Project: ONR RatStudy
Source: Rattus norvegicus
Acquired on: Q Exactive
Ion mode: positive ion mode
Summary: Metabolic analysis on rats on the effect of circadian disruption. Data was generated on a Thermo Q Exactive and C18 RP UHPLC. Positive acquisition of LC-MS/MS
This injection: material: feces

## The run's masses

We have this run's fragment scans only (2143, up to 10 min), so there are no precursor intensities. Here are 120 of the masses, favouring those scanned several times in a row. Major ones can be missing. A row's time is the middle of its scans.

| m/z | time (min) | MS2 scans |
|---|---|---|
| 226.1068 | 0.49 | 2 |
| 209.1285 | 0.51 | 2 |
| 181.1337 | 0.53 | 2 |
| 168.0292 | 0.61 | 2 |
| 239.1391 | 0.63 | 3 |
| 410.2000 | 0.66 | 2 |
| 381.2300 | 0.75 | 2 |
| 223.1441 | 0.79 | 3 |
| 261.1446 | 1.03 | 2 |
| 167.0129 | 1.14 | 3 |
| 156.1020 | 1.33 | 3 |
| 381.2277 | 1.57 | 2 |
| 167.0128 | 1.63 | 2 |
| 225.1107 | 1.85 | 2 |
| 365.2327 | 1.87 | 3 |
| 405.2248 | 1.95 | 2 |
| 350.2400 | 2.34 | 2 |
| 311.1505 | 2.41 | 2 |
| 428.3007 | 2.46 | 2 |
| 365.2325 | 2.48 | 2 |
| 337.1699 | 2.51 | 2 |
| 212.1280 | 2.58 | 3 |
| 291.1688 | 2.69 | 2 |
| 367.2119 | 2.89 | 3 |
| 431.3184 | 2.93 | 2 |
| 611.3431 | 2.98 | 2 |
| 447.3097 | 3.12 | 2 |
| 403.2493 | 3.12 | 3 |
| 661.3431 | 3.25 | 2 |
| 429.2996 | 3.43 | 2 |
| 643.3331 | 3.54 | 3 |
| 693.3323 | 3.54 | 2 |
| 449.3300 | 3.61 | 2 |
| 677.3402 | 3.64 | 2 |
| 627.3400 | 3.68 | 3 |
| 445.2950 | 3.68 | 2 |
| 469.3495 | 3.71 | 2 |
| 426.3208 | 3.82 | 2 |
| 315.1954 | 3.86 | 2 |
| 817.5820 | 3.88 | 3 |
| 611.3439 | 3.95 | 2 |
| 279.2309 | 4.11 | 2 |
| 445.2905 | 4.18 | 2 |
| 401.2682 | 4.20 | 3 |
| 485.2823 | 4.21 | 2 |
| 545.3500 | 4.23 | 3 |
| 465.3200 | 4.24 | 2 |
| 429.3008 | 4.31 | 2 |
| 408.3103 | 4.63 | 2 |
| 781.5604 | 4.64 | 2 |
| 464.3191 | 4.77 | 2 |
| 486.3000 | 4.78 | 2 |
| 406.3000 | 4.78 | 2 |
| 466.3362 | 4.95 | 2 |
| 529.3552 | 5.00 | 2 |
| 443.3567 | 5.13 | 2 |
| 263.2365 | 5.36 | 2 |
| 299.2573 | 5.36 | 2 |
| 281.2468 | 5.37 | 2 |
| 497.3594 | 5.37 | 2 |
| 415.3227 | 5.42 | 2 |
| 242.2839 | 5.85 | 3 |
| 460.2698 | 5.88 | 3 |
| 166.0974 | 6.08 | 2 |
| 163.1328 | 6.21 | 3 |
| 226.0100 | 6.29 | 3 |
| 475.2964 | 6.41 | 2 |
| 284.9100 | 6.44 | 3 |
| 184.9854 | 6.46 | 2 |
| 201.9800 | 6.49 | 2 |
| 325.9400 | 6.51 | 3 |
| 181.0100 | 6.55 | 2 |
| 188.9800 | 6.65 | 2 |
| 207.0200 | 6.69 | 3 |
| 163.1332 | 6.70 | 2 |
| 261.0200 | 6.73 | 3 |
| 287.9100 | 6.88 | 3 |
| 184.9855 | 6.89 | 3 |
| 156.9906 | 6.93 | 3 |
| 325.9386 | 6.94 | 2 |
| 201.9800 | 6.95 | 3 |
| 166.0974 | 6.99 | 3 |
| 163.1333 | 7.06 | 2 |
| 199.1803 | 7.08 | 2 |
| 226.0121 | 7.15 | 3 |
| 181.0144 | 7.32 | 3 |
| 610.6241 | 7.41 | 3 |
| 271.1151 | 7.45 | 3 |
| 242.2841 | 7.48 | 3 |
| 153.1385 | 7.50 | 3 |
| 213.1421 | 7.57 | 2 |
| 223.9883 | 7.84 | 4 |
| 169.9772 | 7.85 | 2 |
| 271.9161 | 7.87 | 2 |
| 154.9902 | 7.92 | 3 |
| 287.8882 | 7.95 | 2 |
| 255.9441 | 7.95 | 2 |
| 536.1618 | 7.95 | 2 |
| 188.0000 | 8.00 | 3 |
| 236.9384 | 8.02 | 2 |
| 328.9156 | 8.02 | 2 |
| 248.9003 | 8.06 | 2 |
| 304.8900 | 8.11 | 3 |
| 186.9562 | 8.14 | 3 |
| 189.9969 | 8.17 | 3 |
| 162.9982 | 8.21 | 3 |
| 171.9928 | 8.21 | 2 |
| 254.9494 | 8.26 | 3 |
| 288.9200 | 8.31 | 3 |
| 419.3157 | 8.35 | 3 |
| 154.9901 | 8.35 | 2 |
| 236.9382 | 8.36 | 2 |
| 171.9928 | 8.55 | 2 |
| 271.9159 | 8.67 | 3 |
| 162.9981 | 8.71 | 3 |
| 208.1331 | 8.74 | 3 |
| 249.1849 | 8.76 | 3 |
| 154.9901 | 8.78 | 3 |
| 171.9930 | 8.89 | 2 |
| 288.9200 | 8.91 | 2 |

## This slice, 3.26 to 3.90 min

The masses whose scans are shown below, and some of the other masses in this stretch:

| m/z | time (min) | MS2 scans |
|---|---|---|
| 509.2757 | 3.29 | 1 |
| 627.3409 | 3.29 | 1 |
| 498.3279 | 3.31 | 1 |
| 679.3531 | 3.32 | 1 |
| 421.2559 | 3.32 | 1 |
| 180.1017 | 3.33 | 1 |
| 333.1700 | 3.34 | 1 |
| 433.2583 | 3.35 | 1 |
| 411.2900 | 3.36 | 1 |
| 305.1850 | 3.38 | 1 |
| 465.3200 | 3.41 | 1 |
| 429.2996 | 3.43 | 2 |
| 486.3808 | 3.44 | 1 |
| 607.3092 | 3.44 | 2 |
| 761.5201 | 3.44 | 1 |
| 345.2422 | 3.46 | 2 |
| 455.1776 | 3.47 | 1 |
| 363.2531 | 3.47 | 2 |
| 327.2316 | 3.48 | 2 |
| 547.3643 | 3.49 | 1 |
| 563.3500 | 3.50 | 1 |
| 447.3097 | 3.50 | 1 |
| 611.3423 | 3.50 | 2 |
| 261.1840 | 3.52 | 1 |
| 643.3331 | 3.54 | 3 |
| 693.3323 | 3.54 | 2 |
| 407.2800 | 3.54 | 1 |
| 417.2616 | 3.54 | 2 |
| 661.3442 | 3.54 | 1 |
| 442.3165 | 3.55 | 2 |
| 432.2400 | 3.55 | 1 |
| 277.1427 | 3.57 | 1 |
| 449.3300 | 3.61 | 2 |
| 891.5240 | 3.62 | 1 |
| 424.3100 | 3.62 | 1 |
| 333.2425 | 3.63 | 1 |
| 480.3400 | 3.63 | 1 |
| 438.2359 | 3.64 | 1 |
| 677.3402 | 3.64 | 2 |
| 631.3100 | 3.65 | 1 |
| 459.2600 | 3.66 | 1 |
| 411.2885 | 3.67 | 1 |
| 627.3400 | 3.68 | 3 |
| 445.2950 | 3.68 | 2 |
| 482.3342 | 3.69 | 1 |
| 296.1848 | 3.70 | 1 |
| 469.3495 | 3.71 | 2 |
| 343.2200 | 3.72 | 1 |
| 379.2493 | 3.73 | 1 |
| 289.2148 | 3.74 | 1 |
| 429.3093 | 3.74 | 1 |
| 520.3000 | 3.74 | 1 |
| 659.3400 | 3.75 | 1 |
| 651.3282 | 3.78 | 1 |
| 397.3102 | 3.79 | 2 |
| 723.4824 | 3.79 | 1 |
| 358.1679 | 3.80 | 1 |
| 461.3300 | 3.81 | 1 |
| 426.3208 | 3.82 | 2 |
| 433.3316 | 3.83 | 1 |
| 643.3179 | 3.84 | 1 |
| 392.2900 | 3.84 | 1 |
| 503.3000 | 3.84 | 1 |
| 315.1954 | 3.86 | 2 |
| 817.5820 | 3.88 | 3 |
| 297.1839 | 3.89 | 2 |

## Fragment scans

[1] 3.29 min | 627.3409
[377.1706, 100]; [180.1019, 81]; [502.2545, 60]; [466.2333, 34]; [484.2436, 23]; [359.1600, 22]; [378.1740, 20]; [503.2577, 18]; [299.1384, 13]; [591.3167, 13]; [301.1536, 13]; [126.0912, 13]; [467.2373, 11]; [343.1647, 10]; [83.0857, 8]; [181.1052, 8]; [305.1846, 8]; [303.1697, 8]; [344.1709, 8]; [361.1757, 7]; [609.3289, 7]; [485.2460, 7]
Likely formula C33H46N4O8 ([M+H]+, ion C33H47N4O8+). Likely class: Tetrapyrroles and derivatives.
Peak assignments: 609.3289: C33H45N4O7+; 591.3167: C33H43N4O6+; 502.2545: C26H36N3O7+; 484.2436: C26H34N3O6+; 466.2333: C26H32N3O5+; 377.1706: C19H25N2O6+; 361.1757: C19H25N2O5+; 359.1600: C19H23N2O5+; 344.1709: C16H26NO7+; 343.1647: C19H23N2O4+; 305.1846: C17H25N2O3+; 303.1697: C17H23N2O3+; 301.1536: C17H21N2O3+; 299.1384: C17H19N2O3+; 180.1019: C10H14NO2+; 126.0912: C7H12NO+; 83.0857: C6H11+

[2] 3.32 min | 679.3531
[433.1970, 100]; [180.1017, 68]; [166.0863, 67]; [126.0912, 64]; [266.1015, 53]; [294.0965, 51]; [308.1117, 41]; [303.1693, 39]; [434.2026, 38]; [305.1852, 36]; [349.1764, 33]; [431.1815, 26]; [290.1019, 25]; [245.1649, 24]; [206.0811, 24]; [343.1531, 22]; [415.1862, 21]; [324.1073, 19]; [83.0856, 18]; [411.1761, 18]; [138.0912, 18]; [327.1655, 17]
Ion formula probably C33H51N4O11+. This ion alone may not settle the call.
Peak assignments: 433.1970: C22H29N2O7+; 431.1815: C22H27N2O7+; 415.1862: C22H27N2O6+; 411.1761: C19H27N2O8+; 349.1764: C18H25N2O5+; 324.1073: C15H18NO7+; 308.1117: C15H18NO6+; 305.1852: C17H25N2O3+; 303.1693: C17H23N2O3+; 294.0965: C14H16NO6+; 290.1019: C15H16NO5+; 266.1015: C13H16NO5+; 245.1649: C15H21N2O+; 206.0811: C11H12NO3+; 180.1017: C10H14NO2+; 166.0863: C9H12NO2+; 138.0912: C8H12NO+; 126.0912: C7H12NO+; 83.0856: C6H11+

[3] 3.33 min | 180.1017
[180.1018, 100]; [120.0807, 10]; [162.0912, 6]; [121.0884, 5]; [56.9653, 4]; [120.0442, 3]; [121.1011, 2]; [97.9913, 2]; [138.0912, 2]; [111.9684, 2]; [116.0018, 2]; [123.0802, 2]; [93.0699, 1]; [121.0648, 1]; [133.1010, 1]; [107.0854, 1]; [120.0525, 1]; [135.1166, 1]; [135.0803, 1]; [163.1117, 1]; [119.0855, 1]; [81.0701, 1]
Likely formula C10H13NO2 ([M+H]+, ion C10H14NO2+).
Peak assignments: 180.1018: C10H14NO2+ precursor; 162.0912: C10H12NO+; 138.0912: C8H12NO+; 135.0803: C9H11O+; 123.0802: C8H11O+; 121.1011: C9H13+; 121.0884: C8H11N+•; 121.0648: C8H9O+; 120.0807: C8H10N+; 120.0442: C7H6NO+; 119.0855: C9H11+; 107.0854: C8H11+; 93.0699: C7H9+; 81.0701: C6H9+

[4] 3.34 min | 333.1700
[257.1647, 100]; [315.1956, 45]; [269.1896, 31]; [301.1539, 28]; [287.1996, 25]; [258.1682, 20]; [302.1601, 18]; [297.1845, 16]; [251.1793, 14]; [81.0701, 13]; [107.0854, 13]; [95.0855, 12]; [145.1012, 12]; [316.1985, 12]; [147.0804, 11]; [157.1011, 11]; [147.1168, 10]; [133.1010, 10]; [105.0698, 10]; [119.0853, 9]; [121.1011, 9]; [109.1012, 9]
Probably not a sample metabolite as such: calcium adduct ion, CaC16H30O3Na+.

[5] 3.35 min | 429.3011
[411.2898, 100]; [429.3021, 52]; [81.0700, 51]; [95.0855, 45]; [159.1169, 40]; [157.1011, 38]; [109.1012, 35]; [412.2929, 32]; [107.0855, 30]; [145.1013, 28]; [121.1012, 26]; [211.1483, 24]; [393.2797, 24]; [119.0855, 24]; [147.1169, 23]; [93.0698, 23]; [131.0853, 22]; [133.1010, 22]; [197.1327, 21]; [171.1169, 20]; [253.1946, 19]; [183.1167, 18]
Composition C27H41O4+; not identified further. Likely class: Steroids and steroid derivatives.
Peak assignments: 429.3021: C27H41O4+ precursor; 411.2898: C27H39O3+; 393.2797: C27H37O2+; 253.1946: C19H25+; 211.1483: C16H19+; 197.1327: C15H17+; 183.1167: C14H15+; 171.1169: C13H15+; 159.1169: C12H15+; 157.1011: C12H13+; 147.1169: C11H15+; 145.1013: C11H13+; 133.1010: C10H13+; 131.0853: C10H11+; 121.1012: C9H13+; 119.0855: C9H11+; 109.1012: C8H13+; 107.0855: C8H11+; 95.0855: C7H11+; 93.0698: C7H9+; 81.0700: C6H9+

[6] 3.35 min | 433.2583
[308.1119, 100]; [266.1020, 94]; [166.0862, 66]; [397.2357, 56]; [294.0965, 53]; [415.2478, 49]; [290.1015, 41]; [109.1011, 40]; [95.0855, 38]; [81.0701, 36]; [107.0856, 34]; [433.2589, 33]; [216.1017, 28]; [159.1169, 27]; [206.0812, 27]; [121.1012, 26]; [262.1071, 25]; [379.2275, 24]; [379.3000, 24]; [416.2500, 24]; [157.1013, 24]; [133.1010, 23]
Composition C25H37O6+; not identified further. A better scan would help confirm this.
Peak assignments: 433.2589: C25H37O6+ precursor; 415.2478: C25H35O5+; 397.2357: C25H33O4+; 379.2275: C25H31O3+; 159.1169: C12H15+; 157.1013: C12H13+; 133.1010: C10H13+; 121.1012: C9H13+; 109.1011: C8H13+; 107.0856: C8H11+; 95.0855: C7H11+; 81.0701: C6H9+

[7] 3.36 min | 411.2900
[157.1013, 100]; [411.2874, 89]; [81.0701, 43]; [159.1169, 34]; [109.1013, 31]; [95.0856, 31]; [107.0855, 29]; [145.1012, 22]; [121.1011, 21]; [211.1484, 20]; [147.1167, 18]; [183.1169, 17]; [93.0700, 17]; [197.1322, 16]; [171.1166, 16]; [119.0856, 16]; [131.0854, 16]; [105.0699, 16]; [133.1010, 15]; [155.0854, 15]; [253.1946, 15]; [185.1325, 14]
Composition C27H39O3+; not identified further. Likely class: Steroids and steroid derivatives.
Peak assignments: 411.2874: C27H39O3+ precursor; 253.1946: C19H25+; 211.1484: C16H19+; 197.1322: C15H17+; 185.1325: C14H17+; 183.1169: C14H15+; 171.1166: C13H15+; 159.1169: C12H15+; 157.1013: C12H13+; 155.0854: C12H11+; 147.1167: C11H15+; 145.1012: C11H13+; 133.1010: C10H13+; 131.0854: C10H11+; 121.1011: C9H13+; 119.0856: C9H11+; 109.1013: C8H13+; 107.0855: C8H11+; 105.0699: C8H9+; 95.0856: C7H11+; 93.0700: C7H9+; 81.0701: C6H9+

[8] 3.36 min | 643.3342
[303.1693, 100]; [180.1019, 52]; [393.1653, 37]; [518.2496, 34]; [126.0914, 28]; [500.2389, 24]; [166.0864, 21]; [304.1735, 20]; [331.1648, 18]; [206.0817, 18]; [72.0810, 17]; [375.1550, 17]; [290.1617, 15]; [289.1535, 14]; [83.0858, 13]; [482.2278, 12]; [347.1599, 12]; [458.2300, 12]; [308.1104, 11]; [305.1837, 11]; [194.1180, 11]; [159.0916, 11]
Likely formula C33H46N4O9 ([M+H]+, ion C33H47N4O9+). A better scan would help confirm this.
Peak assignments: 518.2496: C26H36N3O8+; 500.2389: C26H34N3O7+; 482.2278: C26H32N3O6+; 458.2300: C24H32N3O6+; 393.1653: C19H25N2O7+; 375.1550: C19H23N2O6+; 347.1599: C18H23N2O5+; 331.1648: C18H23N2O4+; 303.1693: C17H23N2O3+; 289.1535: C16H21N2O3+; 206.0817: C11H12NO3+; 194.1180: C11H16NO2+; 180.1019: C10H14NO2+; 166.0864: C9H12NO2+; 159.0916: C10H11N2+; 126.0914: C7H12NO+; 83.0858: C6H11+; 72.0810: C4H10N+

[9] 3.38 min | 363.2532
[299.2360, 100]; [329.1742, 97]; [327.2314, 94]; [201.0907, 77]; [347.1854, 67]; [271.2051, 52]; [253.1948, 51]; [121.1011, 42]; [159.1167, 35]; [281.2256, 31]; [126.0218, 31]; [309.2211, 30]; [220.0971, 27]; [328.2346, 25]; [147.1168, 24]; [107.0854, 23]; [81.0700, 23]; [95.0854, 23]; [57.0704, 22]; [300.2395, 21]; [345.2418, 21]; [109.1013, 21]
Likely formula C22H34O4 ([M+H]+, ion C22H35O4+). Likely class: Steroids and steroid derivatives.
Candidates for C22H34O4 [M+H]+, with the chance of each: CC(C(=O)O)C1CCC2C3CCC4CC(O)CCC4(C)C3C(=O)CC12C: 20%; CC1CCC2C3CCC(C(C)C(=O)O)C3(C)CC(=O)C23CCCC(C1)O3: 7%; CC1C(=O)OC2CC3C4CCC5CC(O)C(O)CC5(C)C4CCC3(C)C21: 6%; none of these: 67%
Peak assignments: 345.2418: C22H33O3+; 327.2314: C22H31O2+; 309.2211: C22H29O+; 299.2360: C21H31O+; 281.2256: C21H29+; 271.2051: C19H27O+; 253.1948: C19H25+; 159.1167: C12H15+; 147.1168: C11H15+; 121.1011: C9H13+; 109.1013: C8H13+; 107.0854: C8H11+; 95.0854: C7H11+; 81.0700: C6H9+; 57.0704: C4H9+

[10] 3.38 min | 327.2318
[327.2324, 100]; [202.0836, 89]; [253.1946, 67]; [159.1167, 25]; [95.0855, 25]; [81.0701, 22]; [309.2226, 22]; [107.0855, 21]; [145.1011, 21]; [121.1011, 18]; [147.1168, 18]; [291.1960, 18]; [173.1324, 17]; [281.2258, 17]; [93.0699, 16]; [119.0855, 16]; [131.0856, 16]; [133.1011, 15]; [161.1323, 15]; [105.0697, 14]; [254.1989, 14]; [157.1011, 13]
Appears at about the same time as scan 9, and the two masses fit one molecule, C22H34O4, as [M+H]+ there and [M+H-2H2O]+ here. That would make the ion C22H31O2+.
Peak assignments: 327.2324: C22H31O2+ precursor; 309.2226: C22H29O+; 281.2258: C21H29+; 253.1946: C19H25+; 173.1324: C13H17+; 161.1323: C12H17+; 159.1167: C12H15+; 157.1011: C12H13+; 147.1168: C11H15+; 145.1011: C11H13+; 133.1011: C10H13+; 131.0856: C10H11+; 121.1011: C9H13+; 119.0855: C9H11+; 107.0855: C8H11+; 105.0697: C8H9+; 95.0855: C7H11+; 93.0699: C7H9+; 81.0701: C6H9+

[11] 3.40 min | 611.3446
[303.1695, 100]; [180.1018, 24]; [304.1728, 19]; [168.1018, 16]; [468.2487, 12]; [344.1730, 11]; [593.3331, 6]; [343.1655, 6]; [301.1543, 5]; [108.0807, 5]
Likely formula C33H46N4O7 ([M+H]+, ion C33H47N4O7+). Likely class: Tetrapyrroles and derivatives.
Peak assignments: 593.3331: C33H45N4O6+; 468.2487: C26H34N3O5+; 344.1730: C19H24N2O4+•; 343.1655: C19H23N2O4+; 303.1695: C17H23N2O3+; 301.1543: C17H21N2O3+; 180.1018: C10H14NO2+; 168.1018: C9H14NO2+; 108.0807: C7H10N+

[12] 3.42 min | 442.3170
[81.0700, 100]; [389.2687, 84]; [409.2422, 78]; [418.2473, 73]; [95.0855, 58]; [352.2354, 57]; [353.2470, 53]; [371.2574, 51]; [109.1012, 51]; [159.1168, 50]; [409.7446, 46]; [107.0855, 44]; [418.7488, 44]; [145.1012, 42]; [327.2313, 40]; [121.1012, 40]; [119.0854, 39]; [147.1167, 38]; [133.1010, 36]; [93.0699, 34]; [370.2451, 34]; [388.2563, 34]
Ion formula probably C24H44NO6+.
Peak assignments: 389.2687: C24H37O4+; 371.2574: C24H35O3+; 353.2470: C24H33O2+; 327.2313: C22H31O2+; 159.1168: C12H15+; 147.1167: C11H15+; 145.1012: C11H13+; 133.1010: C10H13+; 121.1012: C9H13+; 119.0854: C9H11+; 109.1012: C8H13+; 107.0855: C8H11+; 95.0855: C7H11+; 93.0699: C7H9+; 81.0700: C6H9+

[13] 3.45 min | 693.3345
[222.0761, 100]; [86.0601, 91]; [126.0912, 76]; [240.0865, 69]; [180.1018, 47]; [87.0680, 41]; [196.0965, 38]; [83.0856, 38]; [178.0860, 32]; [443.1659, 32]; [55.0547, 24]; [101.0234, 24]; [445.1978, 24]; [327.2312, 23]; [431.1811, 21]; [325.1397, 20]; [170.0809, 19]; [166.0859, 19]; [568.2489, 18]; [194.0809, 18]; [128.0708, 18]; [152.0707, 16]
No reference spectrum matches. No formula scored well. By mass alone: 101.0234 C4H5O3+, 86.0601 C4H8NO+, 83.0856 C6H11+, 55.0547 C4H7+.

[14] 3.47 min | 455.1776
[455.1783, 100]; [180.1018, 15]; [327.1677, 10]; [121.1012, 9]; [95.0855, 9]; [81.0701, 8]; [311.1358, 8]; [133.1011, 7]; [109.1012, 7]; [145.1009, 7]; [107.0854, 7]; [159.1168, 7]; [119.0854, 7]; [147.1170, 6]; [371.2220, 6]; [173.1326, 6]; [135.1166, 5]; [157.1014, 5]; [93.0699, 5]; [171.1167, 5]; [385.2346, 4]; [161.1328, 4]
Ion formula probably C22H28N2NaO7+. This ion alone may not settle the call.
Peak assignments: 455.1783: C22H28N2NaO7+ precursor; 327.1677: C17H24N2NaO3+; 311.1358: C16H20N2NaO3+; 180.1018: C10H14NO2+; 173.1326: C13H17+; 171.1167: C13H15+; 161.1328: C12H17+; 159.1168: C12H15+; 157.1014: C12H13+; 147.1170: C11H15+; 145.1009: C11H13+; 135.1166: C10H15+; 133.1011: C10H13+; 121.1012: C9H13+; 119.0854: C9H11+; 109.1012: C8H13+; 107.0854: C8H11+; 95.0855: C7H11+; 93.0699: C7H9+; 81.0701: C6H9+

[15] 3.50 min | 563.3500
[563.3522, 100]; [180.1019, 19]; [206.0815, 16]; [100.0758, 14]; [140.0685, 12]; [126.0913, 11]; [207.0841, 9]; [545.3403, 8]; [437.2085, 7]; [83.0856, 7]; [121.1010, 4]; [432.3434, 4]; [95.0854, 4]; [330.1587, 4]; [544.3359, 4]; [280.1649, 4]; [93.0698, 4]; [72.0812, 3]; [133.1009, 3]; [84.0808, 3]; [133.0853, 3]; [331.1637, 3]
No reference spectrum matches. No formula scored well. Losses from the precursor: H2O to 545.3403. By mass alone: 133.1009 C10H13+, 121.1010 C9H13+, 95.0854 C7H11+, 93.0698 C7H9+, 84.0808 C5H10N+, 83.0856 C6H11+, 72.0812 C4H10N+. Commonly read as 84.0808 (lysine or pipecolate immonium), though other structures fit.

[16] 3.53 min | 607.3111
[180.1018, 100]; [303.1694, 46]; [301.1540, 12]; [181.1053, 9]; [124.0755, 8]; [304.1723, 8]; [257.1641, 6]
Likely formula C33H42N4O7 ([M+H]+, ion C33H43N4O7+). Likely class: Tetrapyrroles and derivatives.
Peak assignments: 303.1694: C17H23N2O3+; 301.1540: C17H21N2O3+; 257.1641: C16H21N2O+; 180.1018: C10H14NO2+; 124.0755: C7H10NO+

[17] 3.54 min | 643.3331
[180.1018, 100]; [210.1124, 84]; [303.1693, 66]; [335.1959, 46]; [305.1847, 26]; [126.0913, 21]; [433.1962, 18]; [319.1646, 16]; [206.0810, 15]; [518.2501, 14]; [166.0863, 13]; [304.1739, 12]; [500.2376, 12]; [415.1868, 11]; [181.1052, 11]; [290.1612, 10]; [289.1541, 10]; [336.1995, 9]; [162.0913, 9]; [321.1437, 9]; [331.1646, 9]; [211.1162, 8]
Likely formula C33H46N4O9 ([M+H]+, ion C33H47N4O9+). A better scan would help confirm this.
Peak assignments: 500.2376: C26H34N3O7+; 433.1962: C22H29N2O7+; 415.1868: C22H27N2O6+; 335.1959: C18H27N2O4+; 331.1646: C18H23N2O4+; 321.1437: C16H21N2O5+; 319.1646: C17H23N2O4+; 305.1847: C17H25N2O3+; 303.1693: C17H23N2O3+; 290.1612: C13H24NO6+; 289.1541: C16H21N2O3+; 210.1124: C11H16NO3+; 206.0810: C11H12NO3+; 180.1018: C10H14NO2+; 166.0863: C9H12NO2+; 162.0913: C10H12NO+; 126.0913: C7H12NO+

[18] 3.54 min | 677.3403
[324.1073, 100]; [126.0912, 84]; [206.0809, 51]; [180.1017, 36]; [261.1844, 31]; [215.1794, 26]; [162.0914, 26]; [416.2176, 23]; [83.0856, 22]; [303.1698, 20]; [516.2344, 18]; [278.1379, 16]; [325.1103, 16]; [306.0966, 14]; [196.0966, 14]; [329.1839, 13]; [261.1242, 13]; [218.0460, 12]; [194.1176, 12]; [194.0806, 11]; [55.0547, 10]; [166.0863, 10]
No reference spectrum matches. Ranked ion formulas (unconfirmed): C33H49N4O11+ 0.08. By mass alone: 83.0856 C6H11+, 55.0547 C4H7+.

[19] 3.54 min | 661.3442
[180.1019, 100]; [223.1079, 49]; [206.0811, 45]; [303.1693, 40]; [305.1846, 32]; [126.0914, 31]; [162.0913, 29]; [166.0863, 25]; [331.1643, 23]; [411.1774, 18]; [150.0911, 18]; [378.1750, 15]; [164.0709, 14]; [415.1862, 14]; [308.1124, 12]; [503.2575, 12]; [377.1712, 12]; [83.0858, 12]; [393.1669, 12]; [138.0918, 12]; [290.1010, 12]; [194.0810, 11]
Ion formula probably C33H49N4O10+. A better scan would help confirm this.
Peak assignments: 503.2575: C23H39N2O10+; 415.1862: C22H27N2O6+; 378.1750: C16H28NO9+; 377.1712: C19H25N2O6+; 331.1643: C18H23N2O4+; 308.1124: C15H18NO6+; 305.1846: C17H25N2O3+; 303.1693: C17H23N2O3+; 223.1079: C11H15N2O3+; 206.0811: C11H12NO3+; 194.0810: C10H12NO3+; 180.1019: C10H14NO2+; 166.0863: C9H12NO2+; 164.0709: C9H10NO2+; 162.0913: C10H12NO+; 150.0911: C9H12NO+; 138.0918: C8H12NO+; 126.0914: C7H12NO+; 83.0858: C6H11+

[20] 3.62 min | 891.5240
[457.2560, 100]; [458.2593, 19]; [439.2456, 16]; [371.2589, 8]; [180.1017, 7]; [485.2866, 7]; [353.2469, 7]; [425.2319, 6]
Ion formula probably C50H76NaO12+.
Peak assignments: 371.2589: C24H35O3+

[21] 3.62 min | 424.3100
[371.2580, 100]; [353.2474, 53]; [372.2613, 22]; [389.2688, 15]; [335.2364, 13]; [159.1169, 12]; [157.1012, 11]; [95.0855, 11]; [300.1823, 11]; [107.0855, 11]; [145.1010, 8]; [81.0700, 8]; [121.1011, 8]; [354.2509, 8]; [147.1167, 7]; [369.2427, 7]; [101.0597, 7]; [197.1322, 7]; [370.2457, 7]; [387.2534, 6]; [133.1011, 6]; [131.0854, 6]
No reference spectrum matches. No formula scored well. By mass alone: 159.1169 C12H15+, 157.1012 C12H13+, 147.1167 C11H15+, 145.1010 C11H13+, 133.1011 C10H13+, 131.0854 C10H11+, 121.1011 C9H13+, 107.0855 C8H11+, 95.0855 C7H11+, 81.0700 C6H9+.

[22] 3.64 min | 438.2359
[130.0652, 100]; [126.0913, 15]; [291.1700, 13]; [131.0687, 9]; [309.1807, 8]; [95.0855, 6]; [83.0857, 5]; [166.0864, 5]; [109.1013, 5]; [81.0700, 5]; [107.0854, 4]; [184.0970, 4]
Likely formula C25H31N3O4 ([M+H]+, ion C25H32N3O4+).
Peak assignments: 309.1807: C16H25N2O4+; 291.1700: C16H23N2O3+; 184.0970: C9H14NO3+; 166.0864: C9H12NO2+; 130.0652: C9H8N+; 126.0913: C7H12NO+; 109.1013: C8H13+; 107.0854: C8H11+; 95.0855: C7H11+; 83.0857: C6H11+; 81.0700: C6H9+

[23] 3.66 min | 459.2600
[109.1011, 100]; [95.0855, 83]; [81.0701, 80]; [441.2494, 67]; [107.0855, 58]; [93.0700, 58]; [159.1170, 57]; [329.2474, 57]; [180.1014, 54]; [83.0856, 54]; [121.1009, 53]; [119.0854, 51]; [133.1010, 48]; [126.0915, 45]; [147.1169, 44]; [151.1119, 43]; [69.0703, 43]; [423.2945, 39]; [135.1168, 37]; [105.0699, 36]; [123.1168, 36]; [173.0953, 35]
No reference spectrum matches. Ranked ion formulas (unconfirmed): C24H35N4O5+ 0.37. Losses from the precursor: H2O to 441.2494. By mass alone: 159.1170 C12H15+, 147.1169 C11H15+, 135.1168 C10H15+, 133.1010 C10H13+, 123.1168 C9H15+, 121.1009 C9H13+, 119.0854 C9H11+, 109.1011 C8H13+, 107.0855 C8H11+, 105.0699 C8H9+, 95.0855 C7H11+, 93.0700 C7H9+, 83.0856 C6H11+, 81.0701 C6H9+, 69.0703 C5H9+.

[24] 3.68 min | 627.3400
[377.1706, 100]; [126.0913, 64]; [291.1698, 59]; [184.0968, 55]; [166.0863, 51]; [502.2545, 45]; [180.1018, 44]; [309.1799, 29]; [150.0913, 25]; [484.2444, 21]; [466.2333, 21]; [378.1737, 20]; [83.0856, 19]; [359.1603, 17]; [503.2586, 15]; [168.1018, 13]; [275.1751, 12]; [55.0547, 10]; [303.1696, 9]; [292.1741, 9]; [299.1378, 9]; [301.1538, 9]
Likely formula C33H46N4O8 ([M+H]+, ion C33H47N4O8+). Likely class: Tetrapyrroles and derivatives.
Peak assignments: 502.2545: C26H36N3O7+; 484.2444: C26H34N3O6+; 466.2333: C26H32N3O5+; 377.1706: C19H25N2O6+; 359.1603: C19H23N2O5+; 309.1799: C16H25N2O4+; 303.1696: C17H23N2O3+; 301.1538: C17H21N2O3+; 299.1378: C17H19N2O3+; 291.1698: C16H23N2O3+; 275.1751: C16H23N2O2+; 184.0968: C9H14NO3+; 180.1018: C10H14NO2+; 168.1018: C9H14NO2+; 166.0863: C9H12NO2+; 150.0913: C9H12NO+; 126.0913: C7H12NO+; 83.0856: C6H11+; 55.0547: C4H7+

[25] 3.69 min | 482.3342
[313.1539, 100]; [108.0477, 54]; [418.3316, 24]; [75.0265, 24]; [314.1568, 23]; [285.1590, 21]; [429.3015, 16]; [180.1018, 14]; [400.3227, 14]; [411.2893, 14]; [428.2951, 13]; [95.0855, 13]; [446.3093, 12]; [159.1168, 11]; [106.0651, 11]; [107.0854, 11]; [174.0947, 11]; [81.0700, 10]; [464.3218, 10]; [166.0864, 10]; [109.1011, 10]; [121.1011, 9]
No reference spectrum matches. No formula scored well. Losses from the precursor: H2O to 464.3218. By mass alone: 159.1168 C12H15+, 121.1011 C9H13+, 109.1011 C8H13+, 107.0854 C8H11+, 106.0651 C7H8N+, 95.0855 C7H11+, 81.0700 C6H9+.

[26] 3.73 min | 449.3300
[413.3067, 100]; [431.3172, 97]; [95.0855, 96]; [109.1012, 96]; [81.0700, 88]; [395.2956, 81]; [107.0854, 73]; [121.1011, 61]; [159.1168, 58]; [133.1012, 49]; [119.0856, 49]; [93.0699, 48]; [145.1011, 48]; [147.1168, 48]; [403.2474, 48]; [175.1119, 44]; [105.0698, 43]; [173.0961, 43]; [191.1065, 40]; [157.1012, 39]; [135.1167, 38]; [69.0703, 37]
Composition C27H45O5+; not identified further. Likely class: Steroids and steroid derivatives.
Peak assignments: 431.3172: C27H43O4+; 413.3067: C27H41O3+; 395.2956: C27H39O2+; 191.1065: C12H15O2+; 175.1119: C12H15O+; 173.0961: C12H13O+; 159.1168: C12H15+; 157.1012: C12H13+; 147.1168: C11H15+; 145.1011: C11H13+; 135.1167: C10H15+; 133.1012: C10H13+; 121.1011: C9H13+; 119.0856: C9H11+; 109.1012: C8H13+; 107.0854: C8H11+; 105.0698: C8H9+; 95.0855: C7H11+; 93.0699: C7H9+; 81.0700: C6H9+; 69.0703: C5H9+

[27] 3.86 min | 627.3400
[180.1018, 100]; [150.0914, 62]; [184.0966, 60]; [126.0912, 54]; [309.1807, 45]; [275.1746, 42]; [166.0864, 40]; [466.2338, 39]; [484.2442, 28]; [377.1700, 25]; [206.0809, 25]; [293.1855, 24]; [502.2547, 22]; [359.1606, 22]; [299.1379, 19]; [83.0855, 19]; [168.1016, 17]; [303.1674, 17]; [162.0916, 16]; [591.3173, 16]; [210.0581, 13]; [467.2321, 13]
Likely formula C33H46N4O8 ([M+H]+, ion C33H47N4O8+). A better scan would help confirm this.
Peak assignments: 591.3173: C33H43N4O6+; 502.2547: C26H36N3O7+; 484.2442: C26H34N3O6+; 467.2321: C30H31N2O3+; 466.2338: C26H32N3O5+; 377.1700: C19H25N2O6+; 359.1606: C19H23N2O5+; 309.1807: C16H25N2O4+; 303.1674: C12H23N4O5+; 299.1379: C17H19N2O3+; 293.1855: C16H25N2O3+; 275.1746: C16H23N2O2+; 206.0809: C11H12NO3+; 184.0966: C9H14NO3+; 180.1018: C10H14NO2+; 168.1016: C9H14NO2+; 166.0864: C9H12NO2+; 162.0916: C10H12NO+; 150.0914: C9H12NO+; 126.0912: C7H12NO+; 83.0855: C6H11+

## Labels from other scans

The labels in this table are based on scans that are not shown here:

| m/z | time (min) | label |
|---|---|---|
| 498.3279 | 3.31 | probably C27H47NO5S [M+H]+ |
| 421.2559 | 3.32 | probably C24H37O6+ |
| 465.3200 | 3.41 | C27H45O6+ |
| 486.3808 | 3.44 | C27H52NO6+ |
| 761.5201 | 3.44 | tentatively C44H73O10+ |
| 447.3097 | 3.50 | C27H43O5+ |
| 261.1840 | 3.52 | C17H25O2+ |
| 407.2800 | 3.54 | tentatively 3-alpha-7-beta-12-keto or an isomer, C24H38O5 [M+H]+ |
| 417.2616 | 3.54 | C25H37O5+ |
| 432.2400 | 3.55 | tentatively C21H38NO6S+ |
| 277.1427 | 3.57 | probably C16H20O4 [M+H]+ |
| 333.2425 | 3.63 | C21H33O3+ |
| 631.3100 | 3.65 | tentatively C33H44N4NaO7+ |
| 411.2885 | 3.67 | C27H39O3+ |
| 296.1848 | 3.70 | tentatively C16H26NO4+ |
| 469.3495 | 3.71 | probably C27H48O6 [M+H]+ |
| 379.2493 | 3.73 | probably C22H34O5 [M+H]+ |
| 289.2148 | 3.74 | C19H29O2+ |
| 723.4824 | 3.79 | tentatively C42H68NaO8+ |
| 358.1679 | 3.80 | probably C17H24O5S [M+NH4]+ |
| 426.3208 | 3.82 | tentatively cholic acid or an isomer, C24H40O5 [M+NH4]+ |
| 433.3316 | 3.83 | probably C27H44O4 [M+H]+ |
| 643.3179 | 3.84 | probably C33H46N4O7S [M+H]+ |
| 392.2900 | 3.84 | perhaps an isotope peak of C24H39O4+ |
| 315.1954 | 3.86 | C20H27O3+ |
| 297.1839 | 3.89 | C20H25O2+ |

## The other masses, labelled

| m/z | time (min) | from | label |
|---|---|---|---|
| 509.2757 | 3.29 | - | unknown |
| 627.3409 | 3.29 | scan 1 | probably C33H46N4O8 [M+H]+ |
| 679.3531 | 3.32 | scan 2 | tentatively C33H51N4O11+ |
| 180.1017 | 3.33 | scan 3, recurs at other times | probably C10H13NO2 [M+H]+ (perhaps background, or a peak's tail) |
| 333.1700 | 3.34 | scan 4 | probably a calcium adduct ion |
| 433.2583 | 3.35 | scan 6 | probably C25H37O6+ |
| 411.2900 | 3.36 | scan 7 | C27H39O3+ |
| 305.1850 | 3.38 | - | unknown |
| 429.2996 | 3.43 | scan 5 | C27H41O4+ |
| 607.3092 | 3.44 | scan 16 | probably C33H42N4O7 [M+H]+ |
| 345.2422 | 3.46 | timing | probably [M+H-H2O]+ of the molecule that gives 363.2531 (C22H34O4) |
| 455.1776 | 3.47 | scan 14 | tentatively C22H28N2NaO7+ |
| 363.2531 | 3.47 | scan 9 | probably C22H34O4 [M+H]+ |
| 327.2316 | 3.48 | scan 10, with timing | probably [M+H-2H2O]+ of the molecule that gives 363.2531 (C22H34O4) |
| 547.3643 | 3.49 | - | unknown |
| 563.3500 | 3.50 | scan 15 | unknown |
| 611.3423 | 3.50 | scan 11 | probably C33H46N4O7 [M+H]+ |
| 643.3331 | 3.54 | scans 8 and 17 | probably C33H46N4O9 [M+H]+ |
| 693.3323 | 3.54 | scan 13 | unknown |
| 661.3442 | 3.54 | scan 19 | tentatively C33H49N4O10+ |
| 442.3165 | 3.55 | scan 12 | tentatively C24H44NO6+ |
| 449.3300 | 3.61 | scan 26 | C27H45O5+ |
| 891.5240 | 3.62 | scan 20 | tentatively C50H76NaO12+ |
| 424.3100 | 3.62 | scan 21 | unknown |
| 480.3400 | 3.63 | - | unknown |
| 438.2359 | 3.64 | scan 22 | probably C25H31N3O4 [M+H]+ |
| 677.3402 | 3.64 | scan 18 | unknown |
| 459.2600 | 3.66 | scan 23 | unknown |
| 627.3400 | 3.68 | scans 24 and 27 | probably C33H46N4O8 [M+H]+ |
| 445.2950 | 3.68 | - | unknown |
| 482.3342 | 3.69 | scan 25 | unknown |
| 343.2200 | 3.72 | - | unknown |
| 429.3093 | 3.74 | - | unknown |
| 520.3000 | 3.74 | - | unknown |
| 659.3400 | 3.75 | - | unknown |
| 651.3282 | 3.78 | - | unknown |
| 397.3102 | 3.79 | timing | probably [M+H-2H2O]+ of the molecule that gives 433.3316 (C27H44O4) |
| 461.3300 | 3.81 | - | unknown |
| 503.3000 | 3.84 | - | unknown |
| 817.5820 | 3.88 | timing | probably [2M+H]+ of the molecule that gives 426.3208 (tentatively cholic acid or an isomer) |

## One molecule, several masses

- At 3.47 min, 3 masses probably come from one molecule, C22H34O4: 363.2531 [M+H]+, 345.2422 [M+H-H2O]+ and 327.2316 [M+H-2H2O]+.
- At 3.82 min, 2 masses probably come from one molecule, tentatively cholic acid or an isomer (C24H40O5): 426.3208 [M+NH4]+ and 817.5820 [2M+H]+.
- At 3.83 min, 2 masses probably come from one molecule, C27H44O4: 433.3316 [M+H]+ and 397.3102 [M+H-2H2O]+.